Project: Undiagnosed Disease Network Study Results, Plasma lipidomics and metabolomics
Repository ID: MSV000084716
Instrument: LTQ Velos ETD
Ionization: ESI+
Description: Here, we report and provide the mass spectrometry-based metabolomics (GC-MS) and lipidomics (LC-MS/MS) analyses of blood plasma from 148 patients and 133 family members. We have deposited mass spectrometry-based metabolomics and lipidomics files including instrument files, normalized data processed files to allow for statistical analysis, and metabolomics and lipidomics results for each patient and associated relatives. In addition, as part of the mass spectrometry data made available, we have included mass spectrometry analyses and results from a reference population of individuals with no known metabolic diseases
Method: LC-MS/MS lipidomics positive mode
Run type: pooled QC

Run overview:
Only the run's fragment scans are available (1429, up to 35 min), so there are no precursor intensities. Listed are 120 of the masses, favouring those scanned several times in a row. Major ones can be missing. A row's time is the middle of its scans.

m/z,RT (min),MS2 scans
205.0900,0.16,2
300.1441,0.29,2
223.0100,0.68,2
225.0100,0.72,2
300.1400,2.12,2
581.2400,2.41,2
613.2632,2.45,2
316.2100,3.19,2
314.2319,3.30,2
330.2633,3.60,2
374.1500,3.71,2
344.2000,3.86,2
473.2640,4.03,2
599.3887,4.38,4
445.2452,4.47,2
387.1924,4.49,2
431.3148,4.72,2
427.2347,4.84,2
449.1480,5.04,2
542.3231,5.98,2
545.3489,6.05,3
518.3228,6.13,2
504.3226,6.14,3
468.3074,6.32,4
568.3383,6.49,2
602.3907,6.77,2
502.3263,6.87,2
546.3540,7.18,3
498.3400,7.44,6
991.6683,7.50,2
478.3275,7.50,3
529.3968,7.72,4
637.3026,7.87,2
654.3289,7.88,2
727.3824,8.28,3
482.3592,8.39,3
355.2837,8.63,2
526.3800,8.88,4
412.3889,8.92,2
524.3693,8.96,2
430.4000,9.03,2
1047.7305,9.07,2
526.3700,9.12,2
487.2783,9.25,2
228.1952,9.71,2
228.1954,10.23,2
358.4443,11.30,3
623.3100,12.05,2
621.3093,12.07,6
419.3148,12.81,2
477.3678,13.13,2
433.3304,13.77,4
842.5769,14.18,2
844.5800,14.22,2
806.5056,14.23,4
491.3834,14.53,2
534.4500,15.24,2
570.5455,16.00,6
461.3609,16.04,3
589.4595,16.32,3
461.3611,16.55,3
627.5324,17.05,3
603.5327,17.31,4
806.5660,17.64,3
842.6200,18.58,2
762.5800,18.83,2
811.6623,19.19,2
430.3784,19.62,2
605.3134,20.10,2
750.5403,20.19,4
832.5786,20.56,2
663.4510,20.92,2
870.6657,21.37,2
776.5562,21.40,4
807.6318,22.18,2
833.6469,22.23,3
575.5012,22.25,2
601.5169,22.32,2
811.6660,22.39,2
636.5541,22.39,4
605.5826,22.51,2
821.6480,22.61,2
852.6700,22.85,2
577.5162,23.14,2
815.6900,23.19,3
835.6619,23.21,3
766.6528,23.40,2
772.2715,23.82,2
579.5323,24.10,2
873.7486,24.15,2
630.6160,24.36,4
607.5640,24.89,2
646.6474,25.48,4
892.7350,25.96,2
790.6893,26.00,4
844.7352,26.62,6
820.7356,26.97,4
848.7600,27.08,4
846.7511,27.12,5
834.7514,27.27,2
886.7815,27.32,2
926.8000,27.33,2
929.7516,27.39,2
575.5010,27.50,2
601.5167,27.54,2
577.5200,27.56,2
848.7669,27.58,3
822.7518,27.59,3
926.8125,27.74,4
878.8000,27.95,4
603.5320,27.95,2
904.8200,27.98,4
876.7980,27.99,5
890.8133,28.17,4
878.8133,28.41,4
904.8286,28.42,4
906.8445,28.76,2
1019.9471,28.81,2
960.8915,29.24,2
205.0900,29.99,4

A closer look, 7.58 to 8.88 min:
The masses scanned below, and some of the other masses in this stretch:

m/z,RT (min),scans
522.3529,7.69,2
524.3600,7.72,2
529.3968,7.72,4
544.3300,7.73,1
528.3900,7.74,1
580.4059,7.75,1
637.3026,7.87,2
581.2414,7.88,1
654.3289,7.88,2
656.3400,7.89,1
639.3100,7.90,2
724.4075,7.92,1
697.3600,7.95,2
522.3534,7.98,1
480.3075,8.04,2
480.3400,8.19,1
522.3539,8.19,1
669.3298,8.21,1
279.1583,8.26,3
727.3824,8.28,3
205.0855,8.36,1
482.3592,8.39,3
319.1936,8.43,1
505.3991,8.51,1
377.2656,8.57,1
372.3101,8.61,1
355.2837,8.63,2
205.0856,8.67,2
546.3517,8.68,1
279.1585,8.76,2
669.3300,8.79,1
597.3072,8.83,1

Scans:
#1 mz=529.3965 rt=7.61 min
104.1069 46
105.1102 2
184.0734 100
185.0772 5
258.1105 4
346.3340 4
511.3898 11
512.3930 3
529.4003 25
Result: Small ions: 104.1069 C5H14NO+. Ranked ion formulas (unconfirmed): C25H58N2O7P+ 0.28.

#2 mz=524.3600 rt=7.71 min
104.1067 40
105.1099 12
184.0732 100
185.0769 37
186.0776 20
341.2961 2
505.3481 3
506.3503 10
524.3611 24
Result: Tentative composition C26H53NO7P+. Class: Glycerophospholipids. The selected precursor is its M+2 isotope peak.

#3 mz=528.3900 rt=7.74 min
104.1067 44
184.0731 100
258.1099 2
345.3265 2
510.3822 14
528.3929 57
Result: Mass differences fit H2O to 510.3822. Small ions: 104.1067 C5H14NO+.

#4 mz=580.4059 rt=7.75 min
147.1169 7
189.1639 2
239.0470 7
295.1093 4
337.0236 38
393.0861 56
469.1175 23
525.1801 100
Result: Tentative composition C28H59N3O7P+. This scan alone may not settle the call. Much of the strong signal is not assigned to this ion.

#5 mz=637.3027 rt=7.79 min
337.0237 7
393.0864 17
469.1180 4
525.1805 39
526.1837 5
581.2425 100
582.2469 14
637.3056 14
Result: Mass differences fit C4H8 to 581.2425. Fragments: 581.2425 C29H43O8P2+, 525.1805 C25H35O8P2+, 469.1180 C21H27O8P2+, 393.0864 C15H23O8P2+, 337.0237 C11H15O8P2+. Tentative composition C33H51O8P2+.
Ranked candidates for C33H50O8P2 [M+H]+:
CC(C)(C)c1ccc(OP2(=O)OCC3(CO2)COP(=O)(Oc2ccc(C(C)(C)C)cc2C(C)(C)C)OC3)c(C(C)(C)C)c1 47%
none of these 53%

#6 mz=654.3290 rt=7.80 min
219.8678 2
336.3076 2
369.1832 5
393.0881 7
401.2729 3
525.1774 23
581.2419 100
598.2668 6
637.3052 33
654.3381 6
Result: Mass differences fit NH3 to 637.3052. Peaks explained: 637.3052 C33H51O8P2+, 581.2419 C29H43O8P2+, 525.1774 C25H35O8P2+. Tentative composition C33H54NO8P2+.
Ranked candidates for C33H50O8P2 [M+NH4]+:
CC(C)(C)c1ccc(OP2(=O)OCC3(CO2)COP(=O)(Oc2ccc(C(C)(C)C)cc2C(C)(C)C)OC3)c(C(C)(C)C)c1 33%
none of these 67%

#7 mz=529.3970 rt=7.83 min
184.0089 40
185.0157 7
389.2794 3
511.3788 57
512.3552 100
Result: Tentative composition C32H53N2O4+. This scan alone may not settle the call. Much of the strong signal is not assigned to this ion.

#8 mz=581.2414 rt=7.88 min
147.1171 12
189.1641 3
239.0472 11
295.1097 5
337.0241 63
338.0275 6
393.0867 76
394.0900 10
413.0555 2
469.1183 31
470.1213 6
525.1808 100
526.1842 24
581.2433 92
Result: Mass differences fit C4H8 to 525.1808. Small ions: 147.1171 C11H15+.

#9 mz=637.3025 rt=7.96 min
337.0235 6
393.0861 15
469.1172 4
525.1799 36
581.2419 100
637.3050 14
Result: Mass differences fit C4H8 to 581.2419. Tentative composition C33H51O8P2+. This ion alone may not settle the call.

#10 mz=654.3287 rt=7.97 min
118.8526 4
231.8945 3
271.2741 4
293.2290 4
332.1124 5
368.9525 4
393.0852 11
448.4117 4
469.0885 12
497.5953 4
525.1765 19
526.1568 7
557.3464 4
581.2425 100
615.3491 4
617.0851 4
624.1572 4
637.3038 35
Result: Mass differences fit NH3 to 637.3038. [M+NH4]+ of C33H50O8P2; best candidate, uncertain: CC(C)(C)c1ccc(OP2(=O)OCC3(CO2)COP(=O)(Oc2ccc(C(C)(C)C)cc2C(C)(C)C)OC3)c(C(C)(C)C)c1. This scan alone may not settle the call.
Ranked candidates for C33H50O8P2 [M+NH4]+:
CC(C)(C)c1ccc(OP2(=O)OCC3(CO2)COP(=O)(Oc2ccc(C(C)(C)C)cc2C(C)(C)C)OC3)c(C(C)(C)C)c1 60%
none of these 40%

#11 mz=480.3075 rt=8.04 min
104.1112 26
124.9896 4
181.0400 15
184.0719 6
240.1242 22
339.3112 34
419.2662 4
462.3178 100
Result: Ion formula C23H47NO7P+; adduct and structure open. This scan alone may not settle the call. Much of the strong signal is not assigned to this ion.

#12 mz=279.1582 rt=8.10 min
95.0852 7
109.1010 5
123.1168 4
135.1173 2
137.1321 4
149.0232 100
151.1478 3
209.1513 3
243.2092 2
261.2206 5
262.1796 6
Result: Assigned ions: 149.0232 C8H5O3+, 95.0852 C7H11+. Tentatively Dibutyl phthalate, CCCCOC(=O)c1ccccc1C(=O)OCCCC or a related isomer (C16H22O4, [M+H]+). Class: Benzene and substituted derivatives.

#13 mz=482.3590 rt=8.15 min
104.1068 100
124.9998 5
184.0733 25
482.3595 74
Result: Peaks explained: 184.0733 C5H15NO4P+, 124.9998 C2H6O4P+, 104.1068 C5H14NO+. Probably LPC O-16:0, C24H52NO6P, as [M+H]+.

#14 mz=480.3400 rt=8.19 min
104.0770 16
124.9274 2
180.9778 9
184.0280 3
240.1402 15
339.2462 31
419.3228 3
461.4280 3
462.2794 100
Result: Tentative composition C24H51NO6P+. This scan alone may not settle the call. Much of the strong signal is not assigned to this ion.

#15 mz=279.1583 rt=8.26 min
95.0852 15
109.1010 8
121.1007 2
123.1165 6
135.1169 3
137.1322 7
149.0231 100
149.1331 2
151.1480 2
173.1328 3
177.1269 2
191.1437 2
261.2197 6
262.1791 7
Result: Fragment formulas: 149.0231 C8H5O3+, 137.1322 C10H17+, 123.1165 C9H15+, 109.1010 C8H13+, 95.0852 C7H11+. Likely formula C16H22O4 ([M+H]+, ion C16H23O4+). Class: Benzene and substituted derivatives.

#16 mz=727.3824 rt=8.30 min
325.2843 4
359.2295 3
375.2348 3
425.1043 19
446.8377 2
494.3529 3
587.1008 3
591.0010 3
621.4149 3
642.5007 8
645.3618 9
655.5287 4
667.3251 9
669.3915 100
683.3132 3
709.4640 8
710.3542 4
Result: Ranked ion formulas (unconfirmed): C45H51N4O5+ 0.37.

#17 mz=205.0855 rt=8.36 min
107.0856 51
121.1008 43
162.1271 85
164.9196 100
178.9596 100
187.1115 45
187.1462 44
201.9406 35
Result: Reads as inorganic or metal-containing ion. This scan alone may not settle the call.

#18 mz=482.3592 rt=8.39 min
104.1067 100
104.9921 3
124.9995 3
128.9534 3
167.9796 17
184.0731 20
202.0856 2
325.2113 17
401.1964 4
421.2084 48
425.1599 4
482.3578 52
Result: Assigned product ions: 184.0731 C5H15NO4P+, 104.1067 C5H14NO+. Probably LPC O-16:0, C24H52NO6P, as [M+H]+.

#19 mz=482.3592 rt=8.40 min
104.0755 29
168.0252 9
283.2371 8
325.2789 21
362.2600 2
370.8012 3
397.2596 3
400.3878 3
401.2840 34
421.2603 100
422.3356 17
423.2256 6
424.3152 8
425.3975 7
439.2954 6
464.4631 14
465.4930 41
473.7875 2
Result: Ion formula C24H53NO6P+; adduct and structure open. This scan alone may not settle the call. Much of the strong signal is not assigned to this ion.

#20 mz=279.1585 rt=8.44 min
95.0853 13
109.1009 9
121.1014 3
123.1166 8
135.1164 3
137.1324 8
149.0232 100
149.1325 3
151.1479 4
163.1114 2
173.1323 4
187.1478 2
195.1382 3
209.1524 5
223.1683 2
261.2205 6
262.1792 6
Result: Peaks explained: 149.0232 C8H5O3+, 137.1324 C10H17+, 109.1009 C8H13+, 95.0853 C7H11+. Likely formula C16H22O4 ([M+H]+, ion C16H23O4+). Class: Benzene and substituted derivatives.

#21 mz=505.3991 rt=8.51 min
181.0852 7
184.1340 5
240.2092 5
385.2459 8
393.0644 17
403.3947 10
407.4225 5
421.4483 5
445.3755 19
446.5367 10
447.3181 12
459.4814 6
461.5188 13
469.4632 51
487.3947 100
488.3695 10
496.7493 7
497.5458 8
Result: Fragment formulas: 403.3947 C28H51O+, 184.1340 C10H18NO2+, 181.0852 C10H13O3+. Tentative composition C30H53N2O4+.

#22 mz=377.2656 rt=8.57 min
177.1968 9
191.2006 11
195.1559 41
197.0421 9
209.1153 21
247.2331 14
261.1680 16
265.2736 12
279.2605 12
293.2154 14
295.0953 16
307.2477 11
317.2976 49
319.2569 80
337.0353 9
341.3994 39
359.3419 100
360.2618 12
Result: Tentative composition C21H38NaO4+. This ion alone may not settle the call. Much of the strong signal is not assigned to this ion.

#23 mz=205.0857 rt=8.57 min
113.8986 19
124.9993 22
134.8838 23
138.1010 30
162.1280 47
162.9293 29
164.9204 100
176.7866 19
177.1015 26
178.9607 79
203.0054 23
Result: Tentative composition C12H13O3+. This scan alone may not settle the call.

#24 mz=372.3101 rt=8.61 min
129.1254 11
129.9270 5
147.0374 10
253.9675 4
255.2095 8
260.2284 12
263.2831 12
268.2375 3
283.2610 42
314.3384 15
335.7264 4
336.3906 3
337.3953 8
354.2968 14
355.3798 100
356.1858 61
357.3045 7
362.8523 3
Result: Tentative composition C21H42NO4+. Much of the strong signal is not assigned to this ion.

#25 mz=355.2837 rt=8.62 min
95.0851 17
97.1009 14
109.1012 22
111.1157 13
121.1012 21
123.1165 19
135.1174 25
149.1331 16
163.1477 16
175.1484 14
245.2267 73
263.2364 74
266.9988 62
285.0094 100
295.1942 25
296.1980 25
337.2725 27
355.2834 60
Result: Fragment formulas: 337.2725 C21H37O3+, 263.2364 C18H31O+, 245.2267 C18H29+, 135.1174 C10H15+. Ion formula C21H39O4+; adduct and structure open.

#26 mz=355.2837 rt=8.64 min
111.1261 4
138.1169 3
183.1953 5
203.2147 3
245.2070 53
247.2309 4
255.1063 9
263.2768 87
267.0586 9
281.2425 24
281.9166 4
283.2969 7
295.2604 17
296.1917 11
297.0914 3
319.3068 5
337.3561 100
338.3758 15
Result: Ion formula C21H39O4+; adduct and structure open. This scan alone may not settle the call. Much of the strong signal is not assigned to this ion.

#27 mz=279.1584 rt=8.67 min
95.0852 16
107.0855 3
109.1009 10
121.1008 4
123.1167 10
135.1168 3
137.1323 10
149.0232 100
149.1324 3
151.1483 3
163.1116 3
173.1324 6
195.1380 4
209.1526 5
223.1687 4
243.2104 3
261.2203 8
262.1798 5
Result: Fragment formulas: 149.0232 C8H5O3+, 95.0852 C7H11+. Likely formula C16H22O4 ([M+H]+, ion C16H23O4+). Class: Benzene and substituted derivatives.

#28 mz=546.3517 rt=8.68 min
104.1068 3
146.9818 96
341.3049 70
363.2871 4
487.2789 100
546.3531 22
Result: Mass differences fit C3H9N to 487.2789. Peaks explained: 487.2789 C23H45NaO7P+, 341.3049 C21H41O3+, 146.9818 C2H5NaO4P+. Probably LPC 18:0, C26H54NO7P, as [M+Na]+.

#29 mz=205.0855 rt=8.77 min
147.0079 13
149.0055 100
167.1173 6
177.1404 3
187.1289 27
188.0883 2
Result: Tentative composition C12H13O3+. This scan alone may not settle the call. Much of the strong signal is not assigned to this ion.

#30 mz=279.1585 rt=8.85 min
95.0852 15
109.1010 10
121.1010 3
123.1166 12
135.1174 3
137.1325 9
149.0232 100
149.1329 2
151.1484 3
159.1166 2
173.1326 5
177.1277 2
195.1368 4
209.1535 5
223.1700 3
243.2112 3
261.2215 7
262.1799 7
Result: Likely formula C16H22O4 ([M+H]+, ion C16H23O4+). Class: Benzene and substituted derivatives.

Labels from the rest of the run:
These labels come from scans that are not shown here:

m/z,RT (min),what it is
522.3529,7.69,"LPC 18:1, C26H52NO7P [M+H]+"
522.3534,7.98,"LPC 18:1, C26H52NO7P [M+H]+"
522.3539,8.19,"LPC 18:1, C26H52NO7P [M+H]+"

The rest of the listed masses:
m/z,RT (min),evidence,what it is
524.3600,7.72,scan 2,perhaps an isotope peak of C26H53NO7P+
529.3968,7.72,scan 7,tentatively C32H53N2O4+ (the spectrum may be mixed)
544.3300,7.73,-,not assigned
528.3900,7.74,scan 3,not assigned
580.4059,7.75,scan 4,tentatively C28H59N3O7P+ (the spectrum may be mixed)
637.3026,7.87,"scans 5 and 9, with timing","probably [M+H]+ of the molecule that gives 654.3289 (C33H50O8P2), usually a lab contaminant"
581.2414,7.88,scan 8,not assigned
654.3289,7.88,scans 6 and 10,"tentatively CC(C)(C)c1ccc(OP2(=O)OCC3(CO2)COP(=O)(Oc2ccc(C(C)(C)C)cc2C(C)(C)C)OC3)c(C(C)(C)C)c1, C33H50O8P2 [M+NH4]+, usually a lab contaminant"
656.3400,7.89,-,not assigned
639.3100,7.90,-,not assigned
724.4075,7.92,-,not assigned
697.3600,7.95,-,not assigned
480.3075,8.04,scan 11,probably C23H47NO7P+ (the spectrum may be mixed)
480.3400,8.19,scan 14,tentatively C24H51NO6P+ (the spectrum may be mixed)
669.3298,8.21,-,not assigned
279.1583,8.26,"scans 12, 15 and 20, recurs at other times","tentatively Dibutyl phthalate or an isomer, C16H22O4 [M+H]+, usually a lab contaminant (perhaps background, or a peak's tail)"
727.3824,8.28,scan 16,not assigned
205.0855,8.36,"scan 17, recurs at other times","probably an inorganic or metal-containing ion (perhaps background, or a peak's tail)"
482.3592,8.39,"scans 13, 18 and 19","likely LPC O-16:0, C24H52NO6P [M+H]+"
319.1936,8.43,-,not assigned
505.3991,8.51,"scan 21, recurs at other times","tentatively C30H53N2O4+ (perhaps background, or a peak's tail)"
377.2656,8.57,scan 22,tentatively C21H38NaO4+ (the spectrum may be mixed)
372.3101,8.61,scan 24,tentatively C21H42NO4+ (the spectrum may be mixed)
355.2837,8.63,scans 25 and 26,C21H39O4+
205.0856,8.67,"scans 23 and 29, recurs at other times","tentatively C12H13O3+ (perhaps background, or a peak's tail)"
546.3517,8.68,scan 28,"likely LPC 18:0, C26H54NO7P [M+Na]+"
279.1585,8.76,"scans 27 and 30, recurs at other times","probably C16H22O4 [M+H]+ (perhaps background, or a peak's tail)"
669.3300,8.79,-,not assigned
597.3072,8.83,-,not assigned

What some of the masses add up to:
- At 7.88 min, 2 masses probably come from one molecule, tentatively CC(C)(C)c1ccc(OP2(=O)OCC3(CO2)COP(=O)(Oc2ccc(C(C)(C)C)cc2C(C)(C)C)OC3)c(C(C)(C)C)c1 (C33H50O8P2), usually a lab contaminant: 654.3289 [M+NH4]+ and 637.3026 [M+H]+.